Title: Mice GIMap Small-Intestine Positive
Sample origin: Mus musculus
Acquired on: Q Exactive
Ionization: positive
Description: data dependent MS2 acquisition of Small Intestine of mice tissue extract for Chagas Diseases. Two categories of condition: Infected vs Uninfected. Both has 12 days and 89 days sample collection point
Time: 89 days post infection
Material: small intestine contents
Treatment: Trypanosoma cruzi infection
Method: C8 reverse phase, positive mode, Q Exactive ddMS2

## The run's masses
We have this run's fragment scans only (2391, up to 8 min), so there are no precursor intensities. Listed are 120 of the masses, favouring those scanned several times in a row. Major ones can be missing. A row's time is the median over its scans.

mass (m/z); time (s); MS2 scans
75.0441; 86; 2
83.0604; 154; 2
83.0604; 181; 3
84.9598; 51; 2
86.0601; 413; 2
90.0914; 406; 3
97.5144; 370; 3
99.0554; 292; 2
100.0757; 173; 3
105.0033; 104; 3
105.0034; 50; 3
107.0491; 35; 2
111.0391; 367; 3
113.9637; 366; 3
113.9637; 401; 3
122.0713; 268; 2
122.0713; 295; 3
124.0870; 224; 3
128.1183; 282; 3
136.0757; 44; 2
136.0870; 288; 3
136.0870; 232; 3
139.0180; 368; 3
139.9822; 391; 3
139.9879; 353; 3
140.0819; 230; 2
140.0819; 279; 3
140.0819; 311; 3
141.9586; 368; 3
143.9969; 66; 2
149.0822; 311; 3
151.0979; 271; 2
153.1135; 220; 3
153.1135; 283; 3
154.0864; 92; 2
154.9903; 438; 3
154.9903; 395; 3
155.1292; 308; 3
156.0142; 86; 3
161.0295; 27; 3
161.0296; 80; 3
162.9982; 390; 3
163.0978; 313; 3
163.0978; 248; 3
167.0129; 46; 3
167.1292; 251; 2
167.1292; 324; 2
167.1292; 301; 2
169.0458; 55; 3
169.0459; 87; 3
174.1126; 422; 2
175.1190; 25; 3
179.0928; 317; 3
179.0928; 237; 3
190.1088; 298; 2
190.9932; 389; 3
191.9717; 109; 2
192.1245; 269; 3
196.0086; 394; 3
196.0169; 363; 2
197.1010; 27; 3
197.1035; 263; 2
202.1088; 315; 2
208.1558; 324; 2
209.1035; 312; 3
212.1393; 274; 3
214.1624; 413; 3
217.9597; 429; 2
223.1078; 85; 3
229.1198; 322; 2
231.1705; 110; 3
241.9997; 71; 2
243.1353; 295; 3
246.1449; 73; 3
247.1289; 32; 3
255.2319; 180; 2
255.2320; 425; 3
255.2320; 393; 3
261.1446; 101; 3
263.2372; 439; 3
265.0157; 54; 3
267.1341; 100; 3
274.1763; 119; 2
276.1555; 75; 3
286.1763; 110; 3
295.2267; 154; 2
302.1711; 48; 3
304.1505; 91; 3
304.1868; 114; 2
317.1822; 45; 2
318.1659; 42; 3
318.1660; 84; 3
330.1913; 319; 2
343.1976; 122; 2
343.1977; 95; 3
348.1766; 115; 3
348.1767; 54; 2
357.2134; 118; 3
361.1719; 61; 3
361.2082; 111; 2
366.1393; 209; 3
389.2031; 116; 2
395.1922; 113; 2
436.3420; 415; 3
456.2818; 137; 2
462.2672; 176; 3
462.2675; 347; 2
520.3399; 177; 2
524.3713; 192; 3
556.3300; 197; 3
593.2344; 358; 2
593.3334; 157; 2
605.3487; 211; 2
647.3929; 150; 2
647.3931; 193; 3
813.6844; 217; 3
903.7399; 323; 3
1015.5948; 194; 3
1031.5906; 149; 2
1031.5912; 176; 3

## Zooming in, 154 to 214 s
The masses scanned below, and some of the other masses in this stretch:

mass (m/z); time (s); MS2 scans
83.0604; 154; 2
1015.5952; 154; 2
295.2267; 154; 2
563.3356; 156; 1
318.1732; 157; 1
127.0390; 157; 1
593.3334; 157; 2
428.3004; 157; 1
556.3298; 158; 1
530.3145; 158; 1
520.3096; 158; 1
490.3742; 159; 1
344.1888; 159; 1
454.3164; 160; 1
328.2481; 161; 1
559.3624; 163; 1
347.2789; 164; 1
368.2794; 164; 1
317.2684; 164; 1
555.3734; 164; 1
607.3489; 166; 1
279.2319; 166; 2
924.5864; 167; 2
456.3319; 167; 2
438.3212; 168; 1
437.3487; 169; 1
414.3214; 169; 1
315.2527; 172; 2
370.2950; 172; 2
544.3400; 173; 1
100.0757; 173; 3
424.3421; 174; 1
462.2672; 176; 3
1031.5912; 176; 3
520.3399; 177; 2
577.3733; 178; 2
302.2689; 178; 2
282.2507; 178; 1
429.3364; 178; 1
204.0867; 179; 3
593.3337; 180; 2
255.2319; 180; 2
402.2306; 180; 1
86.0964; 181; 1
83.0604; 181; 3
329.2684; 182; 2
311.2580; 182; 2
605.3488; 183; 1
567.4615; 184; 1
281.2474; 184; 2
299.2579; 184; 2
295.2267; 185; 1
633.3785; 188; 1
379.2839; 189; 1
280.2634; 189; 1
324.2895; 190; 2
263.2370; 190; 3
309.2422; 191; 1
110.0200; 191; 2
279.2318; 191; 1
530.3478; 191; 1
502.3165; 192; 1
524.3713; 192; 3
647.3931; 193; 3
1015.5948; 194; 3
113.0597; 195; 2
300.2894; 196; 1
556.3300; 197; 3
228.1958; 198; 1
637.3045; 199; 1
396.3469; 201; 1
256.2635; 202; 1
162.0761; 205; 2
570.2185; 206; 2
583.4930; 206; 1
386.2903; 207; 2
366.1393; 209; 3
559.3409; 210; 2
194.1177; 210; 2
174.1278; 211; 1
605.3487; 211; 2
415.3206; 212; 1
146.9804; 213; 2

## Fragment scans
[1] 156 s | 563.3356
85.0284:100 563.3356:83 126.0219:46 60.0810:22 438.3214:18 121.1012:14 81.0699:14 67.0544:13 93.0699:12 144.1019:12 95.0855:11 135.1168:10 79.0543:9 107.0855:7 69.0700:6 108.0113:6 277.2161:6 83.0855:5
Ion C27H51N2O8S+, likely [M+H]+ of C27H50N2O8S; structure open.
Assigned peaks:
  60.0810 = C3H10N+
  67.0544 = C5H7+
  69.0700 = C5H9+
  79.0543 = C6H7+
  81.0699 = C6H9+
  83.0855 = C6H11+
  85.0284 = C4H5O2+
  93.0699 = C7H9+
  95.0855 = C7H11+
  107.0855 = C8H11+
  108.0113 = C2H6NO2S+
  121.1012 = C9H13+
  126.0219 = C2H8NO3S+
  135.1168 = C10H15+
  144.1019 = C7H14NO2+
  277.2161 = C18H29O2+
  438.3214 = C25H44NO5+
  563.3356 = C27H51N2O8S+ (precursor)
Chance of each structure for C27H50N2O8S [M+H]+:
  C[N+](C)(C)CC(CC(=O)[O-])OC(=O)CCCCCCCC=CCCCCCCCC(=O)NCCS(=O)(=O)O (in silico) 0.19
  not listed 0.81

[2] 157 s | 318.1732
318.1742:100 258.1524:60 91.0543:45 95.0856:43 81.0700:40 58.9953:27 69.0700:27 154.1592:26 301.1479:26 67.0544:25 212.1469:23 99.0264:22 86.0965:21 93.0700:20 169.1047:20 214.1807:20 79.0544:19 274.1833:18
Composition C15H28NO4S+; not identified further.
Assigned peaks:
  58.9953 = C2H3S+
  67.0544 = C5H7+
  69.0700 = C5H9+
  79.0544 = C6H7+
  81.0700 = C6H9+
  86.0965 = C5H12N+
  91.0543 = C7H7+
  93.0700 = C7H9+
  95.0856 = C7H11+
  99.0264 = C5H7S+
  154.1592 = C10H20N+
  169.1047 = C10H17S+
  212.1469 = C12H22NS+
  214.1807 = C12H24NO2+
  258.1524 = C13H24NO2S+ (C2H4O2 lost)
  274.1833 = C14H28NO2S+ (CO2 lost)
  301.1479 = C15H25O4S+ (NH3 lost)
  318.1742 = C15H28NO4S+ (precursor)

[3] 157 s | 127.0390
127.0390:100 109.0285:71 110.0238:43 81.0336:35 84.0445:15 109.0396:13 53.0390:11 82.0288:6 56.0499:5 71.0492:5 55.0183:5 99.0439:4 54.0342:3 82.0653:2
Composition C6H7O3+; not identified further. Likely class: Phenols.
Assigned peaks:
  53.0390 = C4H5+ (C2H2O3 lost)
  55.0183 = C3H3O+ (C3H4O2 lost)
  71.0492 = C4H7O+ (C2O2 lost)
  81.0336 = C5H5O+ (CH2O2 lost)
  99.0439 = C5H7O2+ (CO lost)
  109.0285 = C6H5O2+ (H2O lost)
  127.0390 = C6H7O3+ (precursor)

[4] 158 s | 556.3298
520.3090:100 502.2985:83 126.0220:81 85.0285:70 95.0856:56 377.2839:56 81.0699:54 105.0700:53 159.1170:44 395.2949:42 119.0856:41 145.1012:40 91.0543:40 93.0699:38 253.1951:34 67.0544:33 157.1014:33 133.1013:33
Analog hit: Taurodeoxycholic acid | CC(CCC(=O)NCCS(=O)(=O)O)C1CCC2C3CCC4CC(O)CCC4(C)C3CC(O)C12C | [M+H]+ | delta +56.0262 | +C3H4O. Ion C29H50NO7S+, neutral C29H49NO7S. The formula is firmer than the structure.
Assigned peaks:
  67.0544 = C5H7+
  81.0699 = C6H9+
  91.0543 = C7H7+
  93.0699 = C7H9+
  95.0856 = C7H11+
  105.0700 = C8H9+
  119.0856 = C9H11+
  126.0220 = C2H8NO3S+
  133.1013 = C10H13+
  145.1012 = C11H13+
  157.1014 = C12H13+
  159.1170 = C12H15+
  377.2839 = C27H37O+
  395.2949 = C27H39O2+
  520.3090 = C29H46NO5S+ (2 H2O lost)

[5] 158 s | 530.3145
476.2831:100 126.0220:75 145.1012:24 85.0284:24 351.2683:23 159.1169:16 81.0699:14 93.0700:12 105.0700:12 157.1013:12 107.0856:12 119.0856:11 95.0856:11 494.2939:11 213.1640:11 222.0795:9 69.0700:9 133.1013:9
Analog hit: Taurocholic acid | CC(CCC(=O)NCCS(=O)(=O)O)C1CCC2C3C(O)CC4CC(O)CCC4(C)C3CC(O)C12C | [M+H]+ | delta +14.0157 | +CH2. Formula C27H47NO7S, [M+H]+. The link is tentative.
Assigned peaks:
  81.0699 = C6H9+
  93.0700 = C7H9+
  95.0856 = C7H11+
  105.0700 = C8H9+
  107.0856 = C8H11+
  119.0856 = C9H11+
  126.0220 = C2H8NO3S+
  133.1013 = C10H13+
  145.1012 = C11H13+
  157.1013 = C12H13+
  159.1169 = C12H15+
  213.1640 = C16H21+
  222.0795 = C8H16NO4S+
  351.2683 = C25H35O+

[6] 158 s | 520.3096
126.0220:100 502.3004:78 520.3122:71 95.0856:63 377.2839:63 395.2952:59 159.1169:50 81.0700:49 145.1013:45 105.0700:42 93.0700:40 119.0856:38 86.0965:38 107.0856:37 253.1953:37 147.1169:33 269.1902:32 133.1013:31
Elutes with scan 4, and the two masses fit one molecule, C29H49NO7S, as [M+H]+ there and [M+H-2H2O]+ here. The ion is then C29H46NO5S+.
Assigned peaks:
  81.0700 = C6H9+
  86.0965 = C5H12N+
  93.0700 = C7H9+
  95.0856 = C7H11+
  105.0700 = C8H9+
  107.0856 = C8H11+
  119.0856 = C9H11+
  126.0220 = C2H8NO3S+
  133.1013 = C10H13+
  145.1013 = C11H13+
  147.1169 = C11H15+
  159.1169 = C12H15+
  253.1953 = C19H25+
  269.1902 = C19H25O+
  377.2839 = C27H37O+
  395.2952 = C27H39O2+
  502.3004 = C29H44NO4S+ (H2O lost)
  520.3122 = C29H46NO5S+ (precursor)

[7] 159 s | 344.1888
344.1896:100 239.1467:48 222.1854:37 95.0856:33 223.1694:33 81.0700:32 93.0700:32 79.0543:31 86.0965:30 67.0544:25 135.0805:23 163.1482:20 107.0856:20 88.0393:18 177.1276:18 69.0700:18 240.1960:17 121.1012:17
Ion formula probably C17H30NO4S+.
Assigned peaks:
  67.0544 = C5H7+
  69.0700 = C5H9+
  79.0543 = C6H7+
  81.0700 = C6H9+
  86.0965 = C5H12N+
  88.0393 = C3H6NO2+
  93.0700 = C7H9+
  95.0856 = C7H11+
  107.0856 = C8H11+
  121.1012 = C9H13+
  135.0805 = C9H11O+
  163.1482 = C12H19+
  177.1276 = C12H17O+
  222.1854 = C14H24NO+
  223.1694 = C14H23O2+
  239.1467 = C14H23OS+
  240.1960 = C14H26NO2+
  344.1896 = C17H30NO4S+ (precursor)

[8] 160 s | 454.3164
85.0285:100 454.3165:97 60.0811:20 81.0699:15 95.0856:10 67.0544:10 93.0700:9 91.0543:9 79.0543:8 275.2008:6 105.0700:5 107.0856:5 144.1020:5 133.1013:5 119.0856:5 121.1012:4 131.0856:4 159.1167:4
CAR 18:3;O2, C25H43NO6, [M+H]+; acylcarnitine by its class-specific fragments.
Assigned peaks:
  60.0811 = C3H10N+
  67.0544 = C5H7+
  79.0543 = C6H7+
  81.0699 = C6H9+
  85.0285 = C4H5O2+
  91.0543 = C7H7+
  93.0700 = C7H9+
  95.0856 = C7H11+
  105.0700 = C8H9+
  107.0856 = C8H11+
  119.0856 = C9H11+
  121.1012 = C9H13+
  131.0856 = C10H11+
  133.1013 = C10H13+
  144.1020 = C7H14NO2+
  275.2008 = C18H27O2+
  454.3165 = C25H44NO6+ (precursor)

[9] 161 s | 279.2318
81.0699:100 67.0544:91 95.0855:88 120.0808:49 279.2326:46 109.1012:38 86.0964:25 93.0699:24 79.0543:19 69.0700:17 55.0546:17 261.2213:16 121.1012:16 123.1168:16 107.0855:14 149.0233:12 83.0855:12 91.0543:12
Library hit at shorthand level: FA 18:3 | C18H30O2 | [M+H]+.
Assigned peaks:
  55.0546 = C4H7+
  67.0544 = C5H7+
  69.0700 = C5H9+
  79.0543 = C6H7+
  81.0699 = C6H9+
  83.0855 = C6H11+
  91.0543 = C7H7+
  93.0699 = C7H9+
  95.0855 = C7H11+
  107.0855 = C8H11+
  109.1012 = C8H13+
  121.1012 = C9H13+
  123.1168 = C9H15+
  261.2213 = C18H29O+ (H2O lost)
  279.2326 = C18H31O2+ (precursor)

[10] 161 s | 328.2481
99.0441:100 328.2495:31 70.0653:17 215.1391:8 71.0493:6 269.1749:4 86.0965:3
Composition C18H34NO4+; not identified further.
Assigned peaks:
  70.0653 = C4H8N+
  71.0493 = C4H7O+
  99.0441 = C5H7O2+
  328.2495 = C18H34NO4+ (precursor)

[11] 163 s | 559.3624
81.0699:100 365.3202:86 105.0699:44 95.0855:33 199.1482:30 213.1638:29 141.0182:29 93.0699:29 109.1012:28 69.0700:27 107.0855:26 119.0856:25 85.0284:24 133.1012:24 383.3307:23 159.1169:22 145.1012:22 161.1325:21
Composition C33H51O7+; not identified further. Likely class: Steroids and steroid derivatives.
Assigned peaks:
  69.0700 = C5H9+
  81.0699 = C6H9+
  85.0284 = C4H5O2+
  93.0699 = C7H9+
  95.0855 = C7H11+
  105.0699 = C8H9+
  107.0855 = C8H11+
  109.1012 = C8H13+
  119.0856 = C9H11+
  133.1012 = C10H13+
  141.0182 = C6H5O4+
  145.1012 = C11H13+
  159.1169 = C12H15+
  161.1325 = C12H17+
  199.1482 = C15H19+
  213.1638 = C16H21+
  365.3202 = C27H41+
  383.3307 = C27H43O+

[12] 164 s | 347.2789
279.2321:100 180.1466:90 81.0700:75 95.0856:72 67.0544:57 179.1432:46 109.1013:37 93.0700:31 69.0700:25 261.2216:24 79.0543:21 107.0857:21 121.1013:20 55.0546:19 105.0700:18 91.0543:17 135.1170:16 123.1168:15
Ion C19H39O5+, likely [M+H]+ of C19H38O5; structure open. Likely class: Fatty Acyls.
Assigned peaks:
  55.0546 = C4H7+
  67.0544 = C5H7+
  69.0700 = C5H9+
  79.0543 = C6H7+
  81.0700 = C6H9+
  91.0543 = C7H7+
  93.0700 = C7H9+
  95.0856 = C7H11+
  105.0700 = C8H9+
  107.0857 = C8H11+
  109.1013 = C8H13+
  121.1013 = C9H13+
  123.1168 = C9H15+
  135.1170 = C10H15+
  179.1432 = C12H19O+
  261.2216 = C18H29O+
  279.2321 = C18H31O2+

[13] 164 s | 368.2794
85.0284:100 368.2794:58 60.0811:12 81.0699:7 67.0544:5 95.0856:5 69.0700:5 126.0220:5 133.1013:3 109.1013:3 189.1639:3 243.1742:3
Lipid: CAR 14:2 (C21H37NO4, [M+H]+).
Assigned peaks:
  60.0811 = C3H10N+
  67.0544 = C5H7+
  69.0700 = C5H9+
  81.0699 = C6H9+
  85.0284 = C4H5O2+
  95.0856 = C7H11+
  368.2794 = C21H38NO4+ (precursor)

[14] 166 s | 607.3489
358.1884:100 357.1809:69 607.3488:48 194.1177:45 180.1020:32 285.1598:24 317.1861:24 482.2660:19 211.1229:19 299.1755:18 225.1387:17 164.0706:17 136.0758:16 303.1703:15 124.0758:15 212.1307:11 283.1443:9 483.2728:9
Ion C34H47N4O6+, likely [M+H]+ of C34H46N4O6; structure open. Likely class: Tetrapyrroles and derivatives. A better scan would help confirm this.
Assigned peaks:
  124.0758 = C7H10NO+
  136.0758 = C8H10NO+
  164.0706 = C9H10NO2+
  180.1020 = C10H14NO2+
  194.1177 = C11H16NO2+
  211.1229 = C14H15N2+
  212.1307 = C14H16N2+•
  225.1387 = C15H17N2+
  283.1443 = C17H19N2O2+
  285.1598 = C17H21N2O2+
  299.1755 = C18H23N2O2+
  303.1703 = C17H23N2O3+
  317.1861 = C18H25N2O3+
  357.1809 = C20H25N2O4+
  358.1884 = C20H26N2O4+•
  482.2660 = C27H36N3O5+
  607.3488 = C34H47N4O6+ (precursor)

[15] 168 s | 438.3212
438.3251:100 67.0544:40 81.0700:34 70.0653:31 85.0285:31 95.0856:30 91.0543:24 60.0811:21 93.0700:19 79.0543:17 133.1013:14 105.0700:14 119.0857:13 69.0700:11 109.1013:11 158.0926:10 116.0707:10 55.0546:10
Fragments are those of a acylcarnitine. Mass fits CAR 18:3;O, C25H43NO5, as [M+H]+. The places of the oxygens and of any double bond are not determined.
Assigned peaks:
  55.0546 = C4H7+
  60.0811 = C3H10N+
  67.0544 = C5H7+
  69.0700 = C5H9+
  70.0653 = C4H8N+
  79.0543 = C6H7+
  81.0700 = C6H9+
  85.0285 = C4H5O2+
  91.0543 = C7H7+
  93.0700 = C7H9+
  95.0856 = C7H11+
  105.0700 = C8H9+
  109.1013 = C8H13+
  116.0707 = C5H10NO2+
  119.0857 = C9H11+
  133.1013 = C10H13+
  438.3251 = C25H44NO5+ (precursor)

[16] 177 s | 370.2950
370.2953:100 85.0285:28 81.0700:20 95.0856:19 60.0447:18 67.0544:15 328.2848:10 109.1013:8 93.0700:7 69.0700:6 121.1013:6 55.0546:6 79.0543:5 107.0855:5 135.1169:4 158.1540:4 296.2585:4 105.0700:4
Level 3: CAR 14:1 | C21H39NO4 | [M+H]+.
Assigned peaks:
  55.0546 = C4H7+
  60.0447 = C2H6NO+
  67.0544 = C5H7+
  69.0700 = C5H9+
  79.0543 = C6H7+
  81.0700 = C6H9+
  85.0285 = C4H5O2+
  93.0700 = C7H9+
  95.0856 = C7H11+
  105.0700 = C8H9+
  107.0855 = C8H11+
  109.1013 = C8H13+
  121.1013 = C9H13+
  135.1169 = C10H15+
  158.1540 = C9H20NO+
  296.2585 = C18H34NO2+ (C3H6O2 lost)
  328.2848 = C19H38NO3+ (C2H2O lost)
  370.2953 = C21H40NO4+ (precursor)

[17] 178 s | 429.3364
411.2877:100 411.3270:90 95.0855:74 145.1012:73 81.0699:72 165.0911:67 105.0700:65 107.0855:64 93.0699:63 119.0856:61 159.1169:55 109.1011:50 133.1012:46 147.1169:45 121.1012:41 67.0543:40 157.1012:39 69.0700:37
Ion C28H45O3+, likely [M+H-2H2O]+ of C28H48O5; structure open. Likely class: Steroids and steroid derivatives.
Assigned peaks:
  67.0543 = C5H7+
  69.0700 = C5H9+
  81.0699 = C6H9+
  93.0699 = C7H9+
  95.0855 = C7H11+
  105.0700 = C8H9+
  107.0855 = C8H11+
  109.1011 = C8H13+
  119.0856 = C9H11+
  121.1012 = C9H13+
  133.1012 = C10H13+
  145.1012 = C11H13+
  147.1169 = C11H15+
  157.1012 = C12H13+
  159.1169 = C12H15+
  165.0911 = C10H13O2+
  411.3270 = C28H43O2+ (H2O lost)

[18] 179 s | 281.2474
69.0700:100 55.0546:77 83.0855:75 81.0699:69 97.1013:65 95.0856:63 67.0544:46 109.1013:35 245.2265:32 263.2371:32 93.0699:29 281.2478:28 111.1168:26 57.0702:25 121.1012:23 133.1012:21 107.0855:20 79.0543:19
Composition C18H33O2+; not identified further. Likely class: Fatty Acyls.
Assigned peaks:
  55.0546 = C4H7+
  57.0702 = C4H9+
  67.0544 = C5H7+
  69.0700 = C5H9+
  79.0543 = C6H7+
  81.0699 = C6H9+
  83.0855 = C6H11+
  93.0699 = C7H9+
  95.0856 = C7H11+
  97.1013 = C7H13+
  107.0855 = C8H11+
  109.1013 = C8H13+
  111.1168 = C8H15+
  121.1012 = C9H13+
  133.1012 = C10H13+
  245.2265 = C18H29+ (2 H2O lost)
  263.2371 = C18H31O+ (H2O lost)
  281.2478 = C18H33O2+ (precursor)

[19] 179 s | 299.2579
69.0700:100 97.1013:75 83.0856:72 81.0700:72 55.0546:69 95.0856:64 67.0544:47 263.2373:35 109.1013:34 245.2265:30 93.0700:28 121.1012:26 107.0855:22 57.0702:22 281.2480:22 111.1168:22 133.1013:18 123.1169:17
Composition C18H35O3+; not identified further.
Assigned peaks:
  55.0546 = C4H7+
  57.0702 = C4H9+
  67.0544 = C5H7+
  69.0700 = C5H9+
  81.0700 = C6H9+
  83.0856 = C6H11+
  93.0700 = C7H9+
  95.0856 = C7H11+
  97.1013 = C7H13+
  107.0855 = C8H11+
  109.1013 = C8H13+
  111.1168 = C8H15+
  121.1012 = C9H13+
  123.1169 = C9H15+
  133.1013 = C10H13+
  245.2265 = C18H29+ (3 H2O lost)
  263.2373 = C18H31O+ (2 H2O lost)
  281.2480 = C18H33O2+ (H2O lost)

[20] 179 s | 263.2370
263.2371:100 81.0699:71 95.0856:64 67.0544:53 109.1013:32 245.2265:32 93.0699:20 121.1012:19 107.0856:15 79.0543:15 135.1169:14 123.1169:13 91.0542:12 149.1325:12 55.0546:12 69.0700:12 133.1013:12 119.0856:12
Composition C18H31O+; not identified further. Likely class: Fatty Acyls.
Assigned peaks:
  55.0546 = C4H7+
  67.0544 = C5H7+
  69.0700 = C5H9+
  79.0543 = C6H7+
  81.0699 = C6H9+
  91.0542 = C7H7+
  93.0699 = C7H9+
  95.0856 = C7H11+
  107.0856 = C8H11+
  109.1013 = C8H13+
  119.0856 = C9H11+
  121.1012 = C9H13+
  123.1169 = C9H15+
  133.1013 = C10H13+
  135.1169 = C10H15+
  149.1325 = C11H17+
  245.2265 = C18H29+ (H2O lost)
  263.2371 = C18H31O+ (precursor)

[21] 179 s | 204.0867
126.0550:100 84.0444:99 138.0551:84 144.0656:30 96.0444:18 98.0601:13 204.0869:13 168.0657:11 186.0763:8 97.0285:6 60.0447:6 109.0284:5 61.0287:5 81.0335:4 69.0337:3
Neutral formula C8H15NO6 ([M+H-H2O]+); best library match N-acetylglucosamine, SMILES CC(=O)NC1C(O)OC(CO)C(O)C1O. Alternative with the same formula: N-Acetyl-D-Mannosamine (CC(=O)NC(C=O)C(O)C(O)C(O)CO). (Organic oxygen compounds / Organooxygen compounds).
Assigned peaks:
  60.0447 = C2H6NO+
  61.0287 = C2H5O2+
  84.0444 = C4H6NO+
  96.0444 = C5H6NO+
  97.0285 = C5H5O2+
  98.0601 = C5H8NO+
  109.0284 = C6H5O2+
  126.0550 = C6H8NO2+ (C2H6O3 lost)
  138.0551 = C7H8NO2+
  144.0656 = C6H10NO3+ (C2H4O2 lost)
  168.0657 = C8H10NO3+ (2 H2O lost)
  186.0763 = C8H12NO4+ (H2O lost)
  204.0869 = C8H14NO5+ (precursor)

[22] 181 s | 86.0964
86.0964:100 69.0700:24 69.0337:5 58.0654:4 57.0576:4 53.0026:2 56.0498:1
Composition C5H12N+; not identified further.
Assigned peaks:
  56.0498 = C3H6N+ (C2H6 lost)
  58.0654 = C3H8N+ (C2H4 lost)
  69.0700 = C5H9+ (NH3 lost)
  86.0964 = C5H12N+ (precursor)

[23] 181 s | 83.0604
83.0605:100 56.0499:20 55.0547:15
Ion C4H7N2+, likely [M+H]+ of C4H6N2; structure open.
Assigned peaks:
  56.0499 = C3H6N+ (HCN lost)
  83.0605 = C4H7N2+ (precursor)
Chance of each structure for C4H6N2 [M+H]+:
  Fomepizole, Cc1cn[nH]c1 0.31
  4-methylimidazole, Cc1cnc[nH]1 0.05
  N-methylpyrazole, Cn1cccn1 0.04
  5-methyl-1H-pyrazole, Cc1ccn[nH]1 0.03
  1-Methylimidazole, Cn1ccnc1 0.03
  not listed 0.54

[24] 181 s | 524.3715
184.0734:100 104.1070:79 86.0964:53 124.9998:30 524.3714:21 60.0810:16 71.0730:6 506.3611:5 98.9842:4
Level 3: LPC 18:0 | C26H54NO7P | [M+H]+.
Assigned peaks:
  60.0810 = C3H10N+
  86.0964 = C5H12N+
  104.1070 = C5H14NO+
  124.9998 = C2H6O4P+
  184.0734 = C5H15NO4P+
  506.3611 = C26H53NO6P+ (H2O lost)
  524.3714 = C26H55NO7P+ (precursor)

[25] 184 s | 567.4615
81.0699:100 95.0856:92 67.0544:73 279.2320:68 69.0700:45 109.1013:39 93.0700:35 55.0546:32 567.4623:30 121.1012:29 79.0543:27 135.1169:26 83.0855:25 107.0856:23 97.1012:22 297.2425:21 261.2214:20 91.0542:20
Ion formula probably C34H63O6+.
Assigned peaks:
  55.0546 = C4H7+
  67.0544 = C5H7+
  69.0700 = C5H9+
  79.0543 = C6H7+
  81.0699 = C6H9+
  83.0855 = C6H11+
  91.0542 = C7H7+
  93.0700 = C7H9+
  95.0856 = C7H11+
  97.1012 = C7H13+
  107.0856 = C8H11+
  109.1013 = C8H13+
  121.1012 = C9H13+
  135.1169 = C10H15+
  261.2214 = C18H29O+
  279.2320 = C18H31O2+
  297.2425 = C18H33O3+
  567.4623 = C34H63O6+ (precursor)

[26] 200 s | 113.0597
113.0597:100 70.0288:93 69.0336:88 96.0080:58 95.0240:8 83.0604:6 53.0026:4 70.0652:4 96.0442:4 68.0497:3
Composition C6H9O2+; not identified further.

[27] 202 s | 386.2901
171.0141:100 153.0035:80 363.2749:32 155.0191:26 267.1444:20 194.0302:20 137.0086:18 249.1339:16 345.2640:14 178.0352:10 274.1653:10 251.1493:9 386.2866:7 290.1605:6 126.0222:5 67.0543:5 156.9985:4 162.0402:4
Ion formula probably C21H40NO5+. The call may need more than this one scan. Some main peaks are unassigned, so the spectrum may be mixed.

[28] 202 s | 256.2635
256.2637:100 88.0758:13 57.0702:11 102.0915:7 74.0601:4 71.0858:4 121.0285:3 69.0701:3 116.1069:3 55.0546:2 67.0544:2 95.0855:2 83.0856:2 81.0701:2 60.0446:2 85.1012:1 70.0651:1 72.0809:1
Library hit: Palmitamide; C16H33NO; [M+H]+; CCCCCCCCCCCCCCCC(N)=O. In shorthand, FA 16:0 amide. Branching and double-bond position are not determined by this spectrum. Belongs to Fatty Acyls.
Assigned peaks:
  55.0546 = C4H7+
  57.0702 = C4H9+
  67.0544 = C5H7+
  69.0701 = C5H9+
  71.0858 = C5H11+
  74.0601 = C3H8NO+
  81.0701 = C6H9+
  83.0856 = C6H11+
  85.1012 = C6H13+
  88.0758 = C4H10NO+
  95.0855 = C7H11+
  102.0915 = C5H12NO+
  116.1069 = C6H14NO+
  256.2637 = C16H34NO+ (precursor)

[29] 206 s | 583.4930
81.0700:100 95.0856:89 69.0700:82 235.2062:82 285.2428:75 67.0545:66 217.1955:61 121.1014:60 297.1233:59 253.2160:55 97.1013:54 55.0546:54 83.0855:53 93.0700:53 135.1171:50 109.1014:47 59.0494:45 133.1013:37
Candidate ion formulas, none certain: C35H67O6+ 0.90. If right, neutral C35H66O6, [M+H]+. Assuming C35H67O6+: peaks explained: 285.2428 C17H33O3+, 253.2160 C16H29O2+, 235.2062 C16H27O+, 217.1955 C16H25+, 135.1171 C10H15+, 133.1013 C10H13+, 121.1014 C9H13+, 109.1014 C8H13+, 97.1013 C7H13+, 95.0856 C7H11+, 93.0700 C7H9+, 83.0855 C6H11+, 81.0700 C6H9+, 69.0700 C5H9+, 67.0545 C5H7+, 59.0494 C3H7O+, 55.0546 C4H7+.

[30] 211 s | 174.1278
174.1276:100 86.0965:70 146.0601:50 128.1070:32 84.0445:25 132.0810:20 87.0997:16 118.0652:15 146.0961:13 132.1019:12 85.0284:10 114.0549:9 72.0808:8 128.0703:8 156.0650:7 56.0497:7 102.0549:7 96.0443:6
Composition C12H16N+; not identified further.

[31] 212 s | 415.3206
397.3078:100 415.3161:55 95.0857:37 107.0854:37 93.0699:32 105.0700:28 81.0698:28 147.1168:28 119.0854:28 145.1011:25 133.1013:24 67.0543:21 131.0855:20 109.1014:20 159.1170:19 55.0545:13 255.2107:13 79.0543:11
Low-mass fragments fit 159.1170 C12H15+, 147.1168 C11H15+, 145.1011 C11H13+, 133.1013 C10H13+, 131.0855 C10H11+, 119.0854 C9H11+, 109.1014 C8H13+, 107.0854 C8H11+, 105.0700 C8H9+, 95.0857 C7H11+, 93.0699 C7H9+, 81.0698 C6H9+, 79.0543 C6H7+, 67.0543 C5H7+, 55.0545 C4H7+.

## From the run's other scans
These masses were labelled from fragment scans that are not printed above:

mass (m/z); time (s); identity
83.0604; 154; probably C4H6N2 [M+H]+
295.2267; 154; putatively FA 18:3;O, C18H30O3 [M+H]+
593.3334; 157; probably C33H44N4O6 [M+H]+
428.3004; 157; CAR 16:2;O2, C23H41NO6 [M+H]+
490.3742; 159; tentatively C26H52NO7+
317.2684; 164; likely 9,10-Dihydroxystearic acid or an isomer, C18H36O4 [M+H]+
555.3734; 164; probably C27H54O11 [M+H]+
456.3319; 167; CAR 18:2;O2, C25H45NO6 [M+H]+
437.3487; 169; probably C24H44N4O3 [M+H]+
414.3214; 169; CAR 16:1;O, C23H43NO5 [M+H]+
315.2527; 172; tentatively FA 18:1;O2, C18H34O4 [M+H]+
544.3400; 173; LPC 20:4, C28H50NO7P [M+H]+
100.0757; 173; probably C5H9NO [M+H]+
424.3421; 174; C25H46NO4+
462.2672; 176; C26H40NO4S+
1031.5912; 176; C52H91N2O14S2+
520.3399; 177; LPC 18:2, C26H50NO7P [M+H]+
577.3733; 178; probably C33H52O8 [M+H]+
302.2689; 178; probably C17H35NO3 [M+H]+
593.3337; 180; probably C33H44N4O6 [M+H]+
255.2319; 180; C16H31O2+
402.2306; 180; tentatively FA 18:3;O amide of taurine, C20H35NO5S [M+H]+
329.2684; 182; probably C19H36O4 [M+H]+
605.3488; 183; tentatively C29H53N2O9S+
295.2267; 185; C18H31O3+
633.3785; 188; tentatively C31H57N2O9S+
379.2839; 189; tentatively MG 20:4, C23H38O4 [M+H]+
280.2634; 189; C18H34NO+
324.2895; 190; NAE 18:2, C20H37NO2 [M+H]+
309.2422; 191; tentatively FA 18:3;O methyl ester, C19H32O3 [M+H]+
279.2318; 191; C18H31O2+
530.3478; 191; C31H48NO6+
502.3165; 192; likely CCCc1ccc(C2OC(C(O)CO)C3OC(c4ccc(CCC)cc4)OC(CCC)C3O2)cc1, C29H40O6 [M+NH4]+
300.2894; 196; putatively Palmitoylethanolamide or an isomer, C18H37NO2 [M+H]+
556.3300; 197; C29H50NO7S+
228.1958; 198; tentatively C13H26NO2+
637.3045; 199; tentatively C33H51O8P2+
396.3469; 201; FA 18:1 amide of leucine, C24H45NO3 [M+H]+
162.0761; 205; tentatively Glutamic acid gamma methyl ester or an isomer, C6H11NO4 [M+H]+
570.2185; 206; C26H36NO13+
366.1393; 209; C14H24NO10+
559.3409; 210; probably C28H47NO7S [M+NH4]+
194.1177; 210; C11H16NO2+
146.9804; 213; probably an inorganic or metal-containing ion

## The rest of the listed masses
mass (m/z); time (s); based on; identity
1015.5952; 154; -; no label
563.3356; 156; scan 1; probably C27H50N2O8S [M+H]+
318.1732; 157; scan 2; C15H28NO4S+
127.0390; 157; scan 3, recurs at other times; C6H7O3+ (perhaps background, or a peak's tail)
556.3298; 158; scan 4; probably C29H49NO7S [M+H]+
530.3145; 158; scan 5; probably C27H47NO7S [M+H]+
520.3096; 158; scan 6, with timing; probably [M+H-2H2O]+ of the molecule that gives 556.3298 (C29H49NO7S)
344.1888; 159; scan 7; tentatively C17H30NO4S+
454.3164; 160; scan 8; CAR 18:3;O2, C25H43NO6 [M+H]+
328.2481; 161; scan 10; C18H34NO4+
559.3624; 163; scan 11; C33H51O7+
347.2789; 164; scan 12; probably C19H38O5 [M+H]+
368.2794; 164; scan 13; CAR 14:2, C21H37NO4 [M+H]+
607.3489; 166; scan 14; probably C34H46N4O6 [M+H]+
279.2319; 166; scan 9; putatively FA 18:3, C18H30O2 [M+H]+
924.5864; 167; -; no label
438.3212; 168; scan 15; CAR 18:3;O, C25H43NO5 [M+H]+
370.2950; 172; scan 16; CAR 14:1, C21H39NO4 [M+H]+
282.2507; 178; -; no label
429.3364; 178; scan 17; probably C28H48O5 [M+H-2H2O]+
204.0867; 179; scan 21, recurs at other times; putatively N-acetylglucosamine or an isomer, C8H15NO6 [M+H-H2O]+ (perhaps background, or a peak's tail)
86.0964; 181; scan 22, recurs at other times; C5H12N+ (perhaps background, or a peak's tail)
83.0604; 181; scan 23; probably C4H6N2 [M+H]+
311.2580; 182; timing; probably [M+H-H2O]+ of the molecule that gives 329.2684 (C19H36O4)
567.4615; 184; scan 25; tentatively C34H63O6+
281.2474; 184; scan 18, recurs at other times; C18H33O2+ (perhaps background, or a peak's tail)
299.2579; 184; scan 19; C18H35O3+
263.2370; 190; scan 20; C18H31O+
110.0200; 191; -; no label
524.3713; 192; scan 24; LPC 18:0, C26H54NO7P [M+H]+
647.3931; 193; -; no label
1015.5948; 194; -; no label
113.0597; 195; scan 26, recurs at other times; probably C6H9O2+ (perhaps background, or a peak's tail)
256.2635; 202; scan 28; putatively Palmitamide or an isomer, C16H33NO [M+H]+, usually a lab contaminant
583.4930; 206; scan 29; no label
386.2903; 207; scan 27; tentatively C21H40NO5+ (the spectrum may be mixed)
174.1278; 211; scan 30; probably C12H16N+
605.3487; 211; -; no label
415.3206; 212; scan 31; no label

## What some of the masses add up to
- At 158 s, 2 masses probably come from one molecule, C29H49NO7S: 556.3298 [M+H]+ and 520.3096 [M+H-2H2O]+.
- At 182 s, 2 masses probably come from one molecule, C19H36O4: 329.2684 [M+H]+ and 311.2580 [M+H-H2O]+.